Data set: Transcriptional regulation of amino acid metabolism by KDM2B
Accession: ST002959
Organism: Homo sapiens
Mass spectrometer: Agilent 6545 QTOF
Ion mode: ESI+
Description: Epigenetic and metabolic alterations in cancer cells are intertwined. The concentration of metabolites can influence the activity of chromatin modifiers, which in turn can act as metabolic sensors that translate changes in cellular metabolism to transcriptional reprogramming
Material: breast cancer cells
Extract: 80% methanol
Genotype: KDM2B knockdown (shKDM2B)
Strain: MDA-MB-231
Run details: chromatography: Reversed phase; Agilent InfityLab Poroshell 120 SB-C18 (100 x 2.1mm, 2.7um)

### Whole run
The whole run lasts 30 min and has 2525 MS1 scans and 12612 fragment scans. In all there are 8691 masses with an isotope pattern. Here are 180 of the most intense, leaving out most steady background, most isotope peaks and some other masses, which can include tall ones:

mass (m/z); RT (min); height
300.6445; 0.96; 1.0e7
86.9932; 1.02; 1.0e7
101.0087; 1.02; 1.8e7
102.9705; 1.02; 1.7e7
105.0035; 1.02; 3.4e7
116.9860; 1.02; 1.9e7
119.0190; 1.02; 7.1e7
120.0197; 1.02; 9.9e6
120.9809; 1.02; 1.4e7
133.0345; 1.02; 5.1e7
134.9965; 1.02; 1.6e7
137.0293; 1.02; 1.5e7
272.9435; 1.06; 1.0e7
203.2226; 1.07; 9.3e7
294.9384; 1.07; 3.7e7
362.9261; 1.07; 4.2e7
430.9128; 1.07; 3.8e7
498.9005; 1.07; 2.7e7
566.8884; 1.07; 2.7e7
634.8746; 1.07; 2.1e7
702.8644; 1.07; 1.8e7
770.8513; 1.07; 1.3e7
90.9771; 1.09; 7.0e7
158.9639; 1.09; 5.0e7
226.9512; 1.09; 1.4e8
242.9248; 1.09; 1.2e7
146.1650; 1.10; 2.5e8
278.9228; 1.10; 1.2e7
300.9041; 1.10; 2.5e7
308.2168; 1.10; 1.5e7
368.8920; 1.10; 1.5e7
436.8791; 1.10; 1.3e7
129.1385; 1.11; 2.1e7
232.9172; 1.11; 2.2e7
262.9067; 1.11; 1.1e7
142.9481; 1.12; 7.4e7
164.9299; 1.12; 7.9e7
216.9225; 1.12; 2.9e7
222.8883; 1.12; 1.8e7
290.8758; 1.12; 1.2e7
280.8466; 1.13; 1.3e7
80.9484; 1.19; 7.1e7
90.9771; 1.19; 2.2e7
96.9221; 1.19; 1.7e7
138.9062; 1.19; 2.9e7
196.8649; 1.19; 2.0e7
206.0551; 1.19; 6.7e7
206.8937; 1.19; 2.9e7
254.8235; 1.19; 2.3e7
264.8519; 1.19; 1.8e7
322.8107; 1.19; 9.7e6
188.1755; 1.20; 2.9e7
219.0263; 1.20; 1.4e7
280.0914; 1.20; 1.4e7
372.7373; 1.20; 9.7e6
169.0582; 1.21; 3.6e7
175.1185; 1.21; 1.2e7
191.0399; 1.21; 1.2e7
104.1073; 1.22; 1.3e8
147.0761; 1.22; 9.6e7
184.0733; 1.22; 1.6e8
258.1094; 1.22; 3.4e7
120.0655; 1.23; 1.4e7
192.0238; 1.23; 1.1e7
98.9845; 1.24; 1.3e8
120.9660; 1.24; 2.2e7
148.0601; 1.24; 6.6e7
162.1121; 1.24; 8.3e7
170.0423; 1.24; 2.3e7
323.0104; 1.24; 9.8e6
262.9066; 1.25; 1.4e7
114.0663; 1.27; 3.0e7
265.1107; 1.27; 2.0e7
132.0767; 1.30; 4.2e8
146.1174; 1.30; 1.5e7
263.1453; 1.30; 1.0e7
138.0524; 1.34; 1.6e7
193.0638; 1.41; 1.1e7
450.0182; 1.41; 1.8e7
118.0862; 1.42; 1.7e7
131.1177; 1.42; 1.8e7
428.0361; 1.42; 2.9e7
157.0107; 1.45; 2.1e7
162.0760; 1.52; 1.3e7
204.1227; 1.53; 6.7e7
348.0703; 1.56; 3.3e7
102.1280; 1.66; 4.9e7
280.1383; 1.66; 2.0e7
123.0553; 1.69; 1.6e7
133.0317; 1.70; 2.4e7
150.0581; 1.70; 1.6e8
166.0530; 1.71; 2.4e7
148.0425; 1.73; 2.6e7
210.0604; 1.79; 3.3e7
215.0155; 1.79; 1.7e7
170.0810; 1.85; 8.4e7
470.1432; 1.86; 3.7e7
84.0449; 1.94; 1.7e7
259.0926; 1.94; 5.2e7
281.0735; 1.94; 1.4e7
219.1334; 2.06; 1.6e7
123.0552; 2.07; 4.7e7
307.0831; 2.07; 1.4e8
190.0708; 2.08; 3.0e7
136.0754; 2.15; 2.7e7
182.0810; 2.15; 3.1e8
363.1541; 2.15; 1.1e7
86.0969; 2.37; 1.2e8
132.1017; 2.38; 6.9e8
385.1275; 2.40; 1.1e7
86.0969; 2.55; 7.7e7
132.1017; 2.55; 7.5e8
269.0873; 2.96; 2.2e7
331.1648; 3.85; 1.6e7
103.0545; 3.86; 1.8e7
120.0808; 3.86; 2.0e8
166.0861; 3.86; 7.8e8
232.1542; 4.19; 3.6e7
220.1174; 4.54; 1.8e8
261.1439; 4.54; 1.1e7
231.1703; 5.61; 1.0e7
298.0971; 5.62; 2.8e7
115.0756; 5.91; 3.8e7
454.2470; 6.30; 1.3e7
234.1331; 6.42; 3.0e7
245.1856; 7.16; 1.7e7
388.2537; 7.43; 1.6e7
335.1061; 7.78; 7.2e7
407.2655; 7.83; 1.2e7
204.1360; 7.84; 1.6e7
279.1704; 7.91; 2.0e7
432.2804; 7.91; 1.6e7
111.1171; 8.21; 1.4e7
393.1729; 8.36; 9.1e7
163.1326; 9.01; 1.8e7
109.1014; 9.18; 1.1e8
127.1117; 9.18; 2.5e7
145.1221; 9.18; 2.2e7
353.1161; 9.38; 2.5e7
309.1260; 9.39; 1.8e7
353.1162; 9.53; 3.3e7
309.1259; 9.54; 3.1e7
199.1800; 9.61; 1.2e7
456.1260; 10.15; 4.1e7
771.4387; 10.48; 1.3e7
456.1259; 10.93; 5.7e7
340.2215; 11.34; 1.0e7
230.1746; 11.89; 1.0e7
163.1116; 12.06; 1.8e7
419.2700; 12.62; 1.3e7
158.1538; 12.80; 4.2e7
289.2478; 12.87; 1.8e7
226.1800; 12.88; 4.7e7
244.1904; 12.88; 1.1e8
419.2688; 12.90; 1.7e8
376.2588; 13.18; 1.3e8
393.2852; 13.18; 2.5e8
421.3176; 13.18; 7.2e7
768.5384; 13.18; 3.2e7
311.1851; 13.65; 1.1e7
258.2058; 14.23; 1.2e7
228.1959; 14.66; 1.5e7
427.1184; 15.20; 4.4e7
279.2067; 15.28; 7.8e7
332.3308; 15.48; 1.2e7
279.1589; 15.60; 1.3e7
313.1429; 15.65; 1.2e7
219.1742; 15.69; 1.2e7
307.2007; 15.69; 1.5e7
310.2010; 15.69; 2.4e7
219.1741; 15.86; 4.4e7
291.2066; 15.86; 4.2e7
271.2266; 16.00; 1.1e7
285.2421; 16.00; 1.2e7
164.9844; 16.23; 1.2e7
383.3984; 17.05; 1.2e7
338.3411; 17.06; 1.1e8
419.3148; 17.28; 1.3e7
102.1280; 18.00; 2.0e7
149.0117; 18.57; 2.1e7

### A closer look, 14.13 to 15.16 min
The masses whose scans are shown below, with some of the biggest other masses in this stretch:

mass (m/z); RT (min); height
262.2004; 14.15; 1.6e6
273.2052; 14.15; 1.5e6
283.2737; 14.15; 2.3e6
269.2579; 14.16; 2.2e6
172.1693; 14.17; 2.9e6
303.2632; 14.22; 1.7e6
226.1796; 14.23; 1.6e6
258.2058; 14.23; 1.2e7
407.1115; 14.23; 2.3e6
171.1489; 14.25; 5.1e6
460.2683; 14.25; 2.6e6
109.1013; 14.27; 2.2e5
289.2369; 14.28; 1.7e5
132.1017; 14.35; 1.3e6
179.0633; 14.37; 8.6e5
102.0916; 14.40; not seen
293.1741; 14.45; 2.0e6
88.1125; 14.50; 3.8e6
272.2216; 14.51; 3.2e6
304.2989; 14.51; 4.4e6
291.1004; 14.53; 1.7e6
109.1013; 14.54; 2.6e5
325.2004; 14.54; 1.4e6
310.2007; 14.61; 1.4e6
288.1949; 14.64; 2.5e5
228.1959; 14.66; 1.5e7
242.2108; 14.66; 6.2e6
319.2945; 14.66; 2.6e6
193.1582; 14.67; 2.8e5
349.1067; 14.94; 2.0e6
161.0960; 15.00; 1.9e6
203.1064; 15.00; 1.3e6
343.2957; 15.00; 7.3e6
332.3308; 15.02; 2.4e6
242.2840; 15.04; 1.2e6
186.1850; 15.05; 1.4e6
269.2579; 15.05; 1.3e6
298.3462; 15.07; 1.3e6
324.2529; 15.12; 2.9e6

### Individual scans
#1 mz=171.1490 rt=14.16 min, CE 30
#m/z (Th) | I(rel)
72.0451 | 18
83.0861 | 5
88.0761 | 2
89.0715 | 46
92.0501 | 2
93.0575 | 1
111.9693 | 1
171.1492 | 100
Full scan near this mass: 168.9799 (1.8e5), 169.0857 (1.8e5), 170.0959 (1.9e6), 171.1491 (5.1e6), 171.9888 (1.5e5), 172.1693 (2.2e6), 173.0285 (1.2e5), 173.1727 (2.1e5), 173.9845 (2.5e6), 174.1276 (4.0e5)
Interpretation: [M+H]+ of C9H18N2O; best candidate, uncertain: 3-Cyclohexyl-1,1-dimethylurea, CN(C)C(=O)NC1CCCCC1. (p = 0.65).
Peak assignments: 72.0451 C3H6NO+ (C6H13N lost); 83.0861 C6H11+ (C3H8N2O lost); 88.0761 C4H10NO+ (C5H9N lost); 89.0715 C3H9N2O+ (C6H10 lost); 171.1492 C9H19N2O+ (precursor)
Chance of each structure for C9H18N2O [M+H]+: 3-Cyclohexyl-1,1-dimethylurea, CN(C)C(=O)NC1CCCCC1, p=0.65; something else, p=0.35

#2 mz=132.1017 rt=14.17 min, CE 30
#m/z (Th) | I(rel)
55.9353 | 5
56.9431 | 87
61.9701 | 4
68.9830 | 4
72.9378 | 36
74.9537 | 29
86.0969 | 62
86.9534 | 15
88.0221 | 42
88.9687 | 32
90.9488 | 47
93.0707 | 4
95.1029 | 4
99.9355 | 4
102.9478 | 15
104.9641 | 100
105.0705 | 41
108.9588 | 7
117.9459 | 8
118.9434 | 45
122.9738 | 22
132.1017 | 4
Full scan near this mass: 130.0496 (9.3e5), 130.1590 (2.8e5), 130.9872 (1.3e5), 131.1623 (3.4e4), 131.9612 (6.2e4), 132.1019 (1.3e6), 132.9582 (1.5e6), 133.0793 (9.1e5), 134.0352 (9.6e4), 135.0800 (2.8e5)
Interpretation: Ion formula C6H14NO2+; adduct and structure open. Much of the strong signal is not assigned to this ion.

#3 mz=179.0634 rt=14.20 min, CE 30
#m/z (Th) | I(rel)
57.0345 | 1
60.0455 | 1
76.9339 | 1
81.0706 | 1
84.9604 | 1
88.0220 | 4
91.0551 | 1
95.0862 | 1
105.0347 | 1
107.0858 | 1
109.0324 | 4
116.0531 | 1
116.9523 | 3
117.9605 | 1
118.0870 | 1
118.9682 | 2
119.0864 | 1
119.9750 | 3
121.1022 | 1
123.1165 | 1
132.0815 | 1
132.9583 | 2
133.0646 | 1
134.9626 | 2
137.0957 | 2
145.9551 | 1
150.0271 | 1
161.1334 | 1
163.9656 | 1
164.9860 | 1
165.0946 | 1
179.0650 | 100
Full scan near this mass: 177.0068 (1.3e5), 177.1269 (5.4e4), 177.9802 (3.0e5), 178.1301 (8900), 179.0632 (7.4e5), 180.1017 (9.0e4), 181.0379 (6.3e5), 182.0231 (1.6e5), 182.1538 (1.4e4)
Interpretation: Fragments with one fitting formula: 132.0815 C9H10N+, 119.0864 C9H11+, 118.0870 C5H12NO2+, 91.0551 C7H7+. Commonly read as 91.0551 (benzyl or tropylium), though other structures fit.

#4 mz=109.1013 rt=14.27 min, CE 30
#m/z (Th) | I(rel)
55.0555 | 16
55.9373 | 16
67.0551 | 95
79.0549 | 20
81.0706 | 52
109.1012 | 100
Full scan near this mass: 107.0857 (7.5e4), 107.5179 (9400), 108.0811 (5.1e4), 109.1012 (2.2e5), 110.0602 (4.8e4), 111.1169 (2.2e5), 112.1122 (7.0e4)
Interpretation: Ion formula C8H13+; adduct and structure open. (p = 0.95).
Peak assignments: 67.0551 C5H7+ (C3H6 lost); 79.0549 C6H7+ (C2H6 lost); 81.0706 C6H9+ (C2H4 lost); 109.1012 C8H13+ (precursor)

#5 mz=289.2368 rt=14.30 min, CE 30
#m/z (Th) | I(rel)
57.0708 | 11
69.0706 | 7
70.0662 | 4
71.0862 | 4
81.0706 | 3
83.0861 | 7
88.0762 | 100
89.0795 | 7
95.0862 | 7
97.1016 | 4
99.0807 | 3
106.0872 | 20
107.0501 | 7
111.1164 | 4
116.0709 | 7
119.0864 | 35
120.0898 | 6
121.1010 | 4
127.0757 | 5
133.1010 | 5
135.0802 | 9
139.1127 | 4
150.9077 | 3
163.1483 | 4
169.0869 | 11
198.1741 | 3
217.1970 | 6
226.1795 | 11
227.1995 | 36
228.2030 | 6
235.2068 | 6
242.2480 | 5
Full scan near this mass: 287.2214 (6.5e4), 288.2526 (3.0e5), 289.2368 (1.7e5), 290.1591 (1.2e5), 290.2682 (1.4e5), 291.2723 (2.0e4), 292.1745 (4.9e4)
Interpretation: Likely formula C16H32O4 ([M+H]+, ion C16H33O4+). Much of the strong signal is not assigned to this ion.

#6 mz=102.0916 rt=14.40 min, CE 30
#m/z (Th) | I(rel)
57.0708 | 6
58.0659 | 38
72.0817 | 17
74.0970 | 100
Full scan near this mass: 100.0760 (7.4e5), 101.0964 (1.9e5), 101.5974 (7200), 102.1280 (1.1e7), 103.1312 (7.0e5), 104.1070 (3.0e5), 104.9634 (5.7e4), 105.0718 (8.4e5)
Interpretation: Ion formula C5H12NO+; adduct and structure open. (p = 0.94).
Peak assignments: 57.0708 C4H9+ (CH3NO lost); 58.0659 C3H8N+ (C2H4O lost); 72.0817 C4H10N+ (CH2O lost); 74.0970 C4H12N+ (CO lost)

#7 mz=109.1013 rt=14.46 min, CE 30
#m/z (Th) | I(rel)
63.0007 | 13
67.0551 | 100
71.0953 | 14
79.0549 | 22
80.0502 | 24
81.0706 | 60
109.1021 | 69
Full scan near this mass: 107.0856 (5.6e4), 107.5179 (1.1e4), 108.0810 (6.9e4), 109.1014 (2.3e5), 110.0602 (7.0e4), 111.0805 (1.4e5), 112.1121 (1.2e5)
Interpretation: Ion formula C8H13+; adduct and structure open. (p = 1.00).
Peak assignments: 67.0551 C5H7+ (C3H6 lost); 79.0549 C6H7+ (C2H6 lost); 81.0706 C6H9+ (C2H4 lost); 109.1021 C8H13+ (precursor)

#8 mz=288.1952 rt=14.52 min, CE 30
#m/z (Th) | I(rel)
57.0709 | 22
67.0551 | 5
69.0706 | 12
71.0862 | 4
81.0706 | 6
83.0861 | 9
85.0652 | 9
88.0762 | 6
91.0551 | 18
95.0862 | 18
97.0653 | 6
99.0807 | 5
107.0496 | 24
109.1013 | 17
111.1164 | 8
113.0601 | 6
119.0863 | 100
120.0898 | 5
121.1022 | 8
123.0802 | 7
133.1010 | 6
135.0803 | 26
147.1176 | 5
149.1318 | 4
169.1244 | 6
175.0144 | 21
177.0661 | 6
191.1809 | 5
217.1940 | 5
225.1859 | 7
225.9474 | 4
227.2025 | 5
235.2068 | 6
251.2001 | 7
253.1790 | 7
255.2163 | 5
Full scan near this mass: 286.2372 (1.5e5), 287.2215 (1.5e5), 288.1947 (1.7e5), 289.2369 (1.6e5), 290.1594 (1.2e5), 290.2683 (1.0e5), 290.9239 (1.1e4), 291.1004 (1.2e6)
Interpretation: Likely formula C18H22O2 ([M+NH4]+, ion C18H26NO2+). (p = 0.93).
Peak assignments: 57.0709 C4H9+; 67.0551 C5H7+; 69.0706 C5H9+; 71.0862 C5H11+; 81.0706 C6H9+; 83.0861 C6H11+; 85.0652 C5H9O+; 91.0551 C7H7+; 95.0862 C7H11+; 97.0653 C6H9O+; 99.0807 C6H11O+; 107.0496 C7H7O+; 109.1013 C8H13+; 111.1164 C8H15+; 113.0601 C6H9O2+; 119.0863 C9H11+; 121.1022 C9H13+; 123.0802 C8H11O+; 133.1010 C10H13+; 135.0803 C9H11O+; 147.1176 C11H15+; 191.1809 C14H23+ (C4H3NO2 lost)
Chance of each structure for C18H22O2 [M+NH4]+: Dicumyl peroxide, CC(C)(OOC(C)(C)c1ccccc1)c1ccccc1, p=0.15; something else, p=0.85

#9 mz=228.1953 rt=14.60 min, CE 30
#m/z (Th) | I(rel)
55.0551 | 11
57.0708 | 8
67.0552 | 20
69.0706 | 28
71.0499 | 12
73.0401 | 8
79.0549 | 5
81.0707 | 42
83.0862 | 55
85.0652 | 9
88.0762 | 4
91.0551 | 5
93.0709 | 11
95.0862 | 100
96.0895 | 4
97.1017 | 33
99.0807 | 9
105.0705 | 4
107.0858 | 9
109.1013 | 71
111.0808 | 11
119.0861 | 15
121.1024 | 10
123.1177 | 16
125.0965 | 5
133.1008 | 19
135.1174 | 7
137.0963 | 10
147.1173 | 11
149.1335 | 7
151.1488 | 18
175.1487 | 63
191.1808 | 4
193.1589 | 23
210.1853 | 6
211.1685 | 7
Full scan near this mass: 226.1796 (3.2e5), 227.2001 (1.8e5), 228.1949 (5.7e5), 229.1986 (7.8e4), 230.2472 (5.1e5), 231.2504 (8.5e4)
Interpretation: Ion formula C13H26NO2+; adduct and structure open. (p = 1.00). Class: Fatty Acyls.
Peak assignments: 55.0551 C4H7+; 57.0708 C4H9+; 67.0552 C5H7+; 69.0706 C5H9+; 71.0499 C4H7O+; 79.0549 C6H7+; 81.0707 C6H9+; 83.0862 C6H11+; 85.0652 C5H9O+; 88.0762 C4H10NO+; 91.0551 C7H7+; 93.0709 C7H9+; 95.0862 C7H11+; 97.1017 C7H13+; 99.0807 C6H11O+; 105.0705 C8H9+; 107.0858 C8H11+; 109.1013 C8H13+; 111.0808 C7H11O+; 119.0861 C9H11+; 121.1024 C9H13+; 123.1177 C9H15+; 125.0965 C8H13O+; 133.1008 C10H13+; 135.1174 C10H15+; 147.1173 C11H15+; 149.1335 C11H17+; 151.1488 C11H19+ (C2H7NO2 lost); 175.1487 C13H19+ (2 H2O + NH3 lost); 193.1589 C13H21O+ (H2O + NH3 lost); 210.1853 C13H24NO+ (H2O lost)

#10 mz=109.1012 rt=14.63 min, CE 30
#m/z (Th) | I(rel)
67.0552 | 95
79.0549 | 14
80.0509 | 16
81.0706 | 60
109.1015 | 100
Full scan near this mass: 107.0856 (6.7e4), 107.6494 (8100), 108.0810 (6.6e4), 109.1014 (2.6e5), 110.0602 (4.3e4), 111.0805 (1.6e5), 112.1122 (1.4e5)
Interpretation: Ion formula C8H13+; adduct and structure open. (p = 1.00).
Peak assignments: 67.0552 C5H7+ (C3H6 lost); 79.0549 C6H7+ (C2H6 lost); 81.0706 C6H9+ (C2H4 lost); 109.1015 C8H13+ (precursor)

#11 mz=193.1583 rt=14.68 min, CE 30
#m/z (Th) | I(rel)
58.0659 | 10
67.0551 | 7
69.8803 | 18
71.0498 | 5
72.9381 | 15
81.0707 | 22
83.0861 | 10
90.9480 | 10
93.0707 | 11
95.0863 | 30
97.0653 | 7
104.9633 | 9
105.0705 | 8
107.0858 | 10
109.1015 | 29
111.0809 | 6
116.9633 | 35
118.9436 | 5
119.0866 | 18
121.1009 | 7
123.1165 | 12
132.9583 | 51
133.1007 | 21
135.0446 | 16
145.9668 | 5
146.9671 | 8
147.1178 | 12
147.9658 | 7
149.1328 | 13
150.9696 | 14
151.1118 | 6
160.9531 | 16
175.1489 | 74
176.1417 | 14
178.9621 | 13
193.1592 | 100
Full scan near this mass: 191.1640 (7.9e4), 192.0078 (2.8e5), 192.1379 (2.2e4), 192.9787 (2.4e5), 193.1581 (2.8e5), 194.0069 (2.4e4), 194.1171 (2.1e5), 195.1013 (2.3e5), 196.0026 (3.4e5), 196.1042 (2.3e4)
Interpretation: Comes out with scan 9, whose fragments include this mass, so it may be a piece formed before the scan. Without that clue: Likely formula C13H20O ([M+H]+, ion C13H21O+). (p = 0.97).
Peak assignments: 67.0551 C5H7+; 71.0498 C4H7O+; 81.0707 C6H9+; 83.0861 C6H11+; 93.0707 C7H9+; 95.0863 C7H11+ (C6H10O lost); 97.0653 C6H9O+ (C7H12 lost); 105.0705 C8H9+ (C5H12O lost); 107.0858 C8H11+ (C5H10O lost); 109.1015 C8H13+ (C5H8O lost); 111.0809 C7H11O+ (C6H10 lost); 119.0866 C9H11+ (C4H10O lost); 121.1009 C9H13+ (C4H8O lost); 123.1165 C9H15+ (C4H6O lost); 133.1007 C10H13+ (C3H8O lost); 147.1178 C11H15+ (C2H6O lost); 149.1328 C11H17+ (C2H4O lost); 151.1118 C10H15O+ (C3H6 lost); 175.1489 C13H19+ (H2O lost); 193.1592 C13H21O+ (precursor)

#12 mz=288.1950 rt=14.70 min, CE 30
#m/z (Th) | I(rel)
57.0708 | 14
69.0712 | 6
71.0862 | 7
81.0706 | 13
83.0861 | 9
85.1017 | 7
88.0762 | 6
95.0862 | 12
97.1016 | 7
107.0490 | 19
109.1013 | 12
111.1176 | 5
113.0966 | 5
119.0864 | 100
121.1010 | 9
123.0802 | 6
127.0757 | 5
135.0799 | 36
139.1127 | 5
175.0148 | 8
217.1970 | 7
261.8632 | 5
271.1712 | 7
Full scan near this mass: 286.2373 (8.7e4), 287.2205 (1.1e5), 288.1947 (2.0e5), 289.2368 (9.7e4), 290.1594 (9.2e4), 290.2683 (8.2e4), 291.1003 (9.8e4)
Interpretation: Likely formula C18H22O2 ([M+NH4]+, ion C18H26NO2+). (p = 0.96).
Peak assignments: 57.0708 C4H9+; 71.0862 C5H11+; 81.0706 C6H9+; 83.0861 C6H11+; 85.1017 C6H13+; 95.0862 C7H11+; 97.1016 C7H13+; 107.0490 C7H7O+; 109.1013 C8H13+; 111.1176 C8H15+; 113.0966 C7H13O+; 119.0864 C9H11+; 121.1010 C9H13+; 123.0802 C8H11O+; 127.0757 C7H11O2+; 139.1127 C9H15O+; 271.1712 C18H23O2+ (NH3 lost)
Chance of each structure for C18H22O2 [M+NH4]+: Dicumyl peroxide, CC(C)(OOC(C)(C)c1ccccc1)c1ccccc1, p=0.16; something else, p=0.84

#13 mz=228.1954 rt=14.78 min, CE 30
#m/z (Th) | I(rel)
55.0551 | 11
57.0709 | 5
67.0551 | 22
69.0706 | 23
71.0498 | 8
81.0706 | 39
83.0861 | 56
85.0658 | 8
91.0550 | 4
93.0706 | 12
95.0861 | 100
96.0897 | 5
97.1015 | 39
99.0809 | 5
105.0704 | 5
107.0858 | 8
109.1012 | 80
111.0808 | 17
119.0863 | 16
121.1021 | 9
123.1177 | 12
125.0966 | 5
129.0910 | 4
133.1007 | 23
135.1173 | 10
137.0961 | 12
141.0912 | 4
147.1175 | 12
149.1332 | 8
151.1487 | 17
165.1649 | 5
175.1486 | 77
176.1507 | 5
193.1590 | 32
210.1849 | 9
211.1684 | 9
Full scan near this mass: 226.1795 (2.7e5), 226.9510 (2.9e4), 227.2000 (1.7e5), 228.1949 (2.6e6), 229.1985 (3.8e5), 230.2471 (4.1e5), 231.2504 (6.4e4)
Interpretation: Ion formula C13H26NO2+; adduct and structure open. (p = 1.00). Class: Fatty Acyls.
Peak assignments: 55.0551 C4H7+; 57.0709 C4H9+; 67.0551 C5H7+; 69.0706 C5H9+; 71.0498 C4H7O+; 81.0706 C6H9+; 83.0861 C6H11+; 85.0658 C5H9O+; 93.0706 C7H9+; 95.0861 C7H11+; 97.1015 C7H13+; 99.0809 C6H11O+; 105.0704 C8H9+; 107.0858 C8H11+; 109.1012 C8H13+; 111.0808 C7H11O+; 119.0863 C9H11+; 121.1021 C9H13+; 123.1177 C9H15+; 125.0966 C8H13O+; 129.0910 C7H13O2+ (C6H13N lost); 133.1007 C10H13+; 135.1173 C10H15+; 147.1175 C11H15+; 149.1332 C11H17+; 151.1487 C11H19+ (C2H7NO2 lost); 165.1649 C12H21+ (CH5NO2 lost); 175.1486 C13H19+ (2 H2O + NH3 lost); 193.1590 C13H21O+ (H2O + NH3 lost)

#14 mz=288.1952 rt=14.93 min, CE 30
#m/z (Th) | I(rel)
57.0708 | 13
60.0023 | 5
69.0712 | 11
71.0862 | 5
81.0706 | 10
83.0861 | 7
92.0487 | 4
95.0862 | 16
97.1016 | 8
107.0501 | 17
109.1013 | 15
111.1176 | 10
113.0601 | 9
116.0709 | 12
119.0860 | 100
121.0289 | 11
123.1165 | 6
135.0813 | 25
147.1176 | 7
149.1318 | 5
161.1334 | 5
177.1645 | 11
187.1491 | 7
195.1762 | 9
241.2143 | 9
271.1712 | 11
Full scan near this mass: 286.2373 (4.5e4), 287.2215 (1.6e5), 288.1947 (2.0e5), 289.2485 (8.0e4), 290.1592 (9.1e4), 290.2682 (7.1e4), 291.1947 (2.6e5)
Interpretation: Likely formula C18H22O2 ([M+NH4]+, ion C18H26NO2+). (p = 0.95).
Peak assignments: 57.0708 C4H9+; 71.0862 C5H11+; 81.0706 C6H9+; 83.0861 C6H11+; 95.0862 C7H11+; 97.1016 C7H13+; 107.0501 C7H7O+; 109.1013 C8H13+; 111.1176 C8H15+; 113.0601 C6H9O2+; 119.0860 C9H11+; 121.0289 C7H5O2+; 123.1165 C9H15+; 135.0813 C9H11O+; 147.1176 C11H15+; 161.1334 C12H17+; 177.1645 C13H21+; 187.1491 C14H19+; 271.1712 C18H23O2+ (NH3 lost)
Chance of each structure for C18H22O2 [M+NH4]+: Dicumyl peroxide, CC(C)(OOC(C)(C)c1ccccc1)c1ccccc1, p=0.16; something else, p=0.84

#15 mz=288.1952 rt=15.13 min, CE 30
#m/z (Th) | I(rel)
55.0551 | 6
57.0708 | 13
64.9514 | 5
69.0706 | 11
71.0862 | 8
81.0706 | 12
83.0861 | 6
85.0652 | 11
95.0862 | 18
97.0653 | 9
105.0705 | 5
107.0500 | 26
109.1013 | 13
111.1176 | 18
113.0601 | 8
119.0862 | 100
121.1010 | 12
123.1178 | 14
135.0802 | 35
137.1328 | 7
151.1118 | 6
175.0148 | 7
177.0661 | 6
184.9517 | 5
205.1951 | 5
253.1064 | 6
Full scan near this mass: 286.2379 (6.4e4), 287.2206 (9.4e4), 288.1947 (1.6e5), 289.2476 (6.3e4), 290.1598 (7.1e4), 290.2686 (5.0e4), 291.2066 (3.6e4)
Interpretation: Likely formula C18H22O2 ([M+NH4]+, ion C18H26NO2+). (p = 0.96).
Peak assignments: 55.0551 C4H7+; 57.0708 C4H9+; 69.0706 C5H9+; 71.0862 C5H11+; 81.0706 C6H9+; 83.0861 C6H11+; 85.0652 C5H9O+; 95.0862 C7H11+; 97.0653 C6H9O+; 105.0705 C8H9+; 107.0500 C7H7O+; 109.1013 C8H13+; 111.1176 C8H15+; 113.0601 C6H9O2+; 119.0862 C9H11+; 121.1010 C9H13+; 123.1178 C9H15+; 135.0802 C9H11O+; 137.1328 C10H17+; 151.1118 C10H15O+; 205.1951 C15H25+ (C3HNO2 lost)
Chance of each structure for C18H22O2 [M+NH4]+: Dicumyl peroxide, CC(C)(OOC(C)(C)c1ccccc1)c1ccccc1, p=0.16; something else, p=0.84

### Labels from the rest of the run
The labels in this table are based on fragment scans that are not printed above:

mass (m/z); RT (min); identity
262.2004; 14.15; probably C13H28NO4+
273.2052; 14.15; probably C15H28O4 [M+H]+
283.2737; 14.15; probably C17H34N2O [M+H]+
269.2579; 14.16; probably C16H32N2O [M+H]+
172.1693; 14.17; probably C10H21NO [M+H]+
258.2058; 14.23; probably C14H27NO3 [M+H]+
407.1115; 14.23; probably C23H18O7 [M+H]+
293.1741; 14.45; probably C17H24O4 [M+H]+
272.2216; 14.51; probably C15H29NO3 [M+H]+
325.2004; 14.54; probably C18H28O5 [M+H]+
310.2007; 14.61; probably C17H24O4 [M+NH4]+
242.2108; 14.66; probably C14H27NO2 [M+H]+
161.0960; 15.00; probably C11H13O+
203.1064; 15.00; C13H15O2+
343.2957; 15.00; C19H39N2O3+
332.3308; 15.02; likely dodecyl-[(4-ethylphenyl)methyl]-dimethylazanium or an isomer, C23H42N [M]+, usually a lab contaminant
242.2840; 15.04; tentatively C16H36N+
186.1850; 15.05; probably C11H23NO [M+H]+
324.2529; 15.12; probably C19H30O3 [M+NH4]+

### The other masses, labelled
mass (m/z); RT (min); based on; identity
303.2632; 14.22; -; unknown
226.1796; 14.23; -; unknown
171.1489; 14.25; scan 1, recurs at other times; tentatively 3-Cyclohexyl-1,1-dimethylurea, C9H18N2O [M+H]+ (perhaps background, or a peak's tail)
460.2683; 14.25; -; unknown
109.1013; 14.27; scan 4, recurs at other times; C8H13+ (perhaps background, or a peak's tail)
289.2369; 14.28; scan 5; probably C16H32O4 [M+H]+ (the spectrum may be mixed)
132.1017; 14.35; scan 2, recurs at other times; probably C6H14NO2+ (the spectrum may be mixed) (perhaps background, or a peak's tail)
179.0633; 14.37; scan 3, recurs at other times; unknown (perhaps background, or a peak's tail)
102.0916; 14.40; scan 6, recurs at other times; C5H12NO+ (not in the survey scan, so doubtful) (perhaps background, or a peak's tail)
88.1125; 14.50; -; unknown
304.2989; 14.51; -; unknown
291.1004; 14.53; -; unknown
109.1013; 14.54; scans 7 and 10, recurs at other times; C8H13+ (perhaps background, or a peak's tail)
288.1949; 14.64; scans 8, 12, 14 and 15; probably C18H22O2 [M+NH4]+
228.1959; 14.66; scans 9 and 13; C13H26NO2+
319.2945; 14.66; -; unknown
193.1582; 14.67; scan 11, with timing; C13H21O+, probably an in-source fragment of the molecule that gives 228.1959 (C13H26NO2+)
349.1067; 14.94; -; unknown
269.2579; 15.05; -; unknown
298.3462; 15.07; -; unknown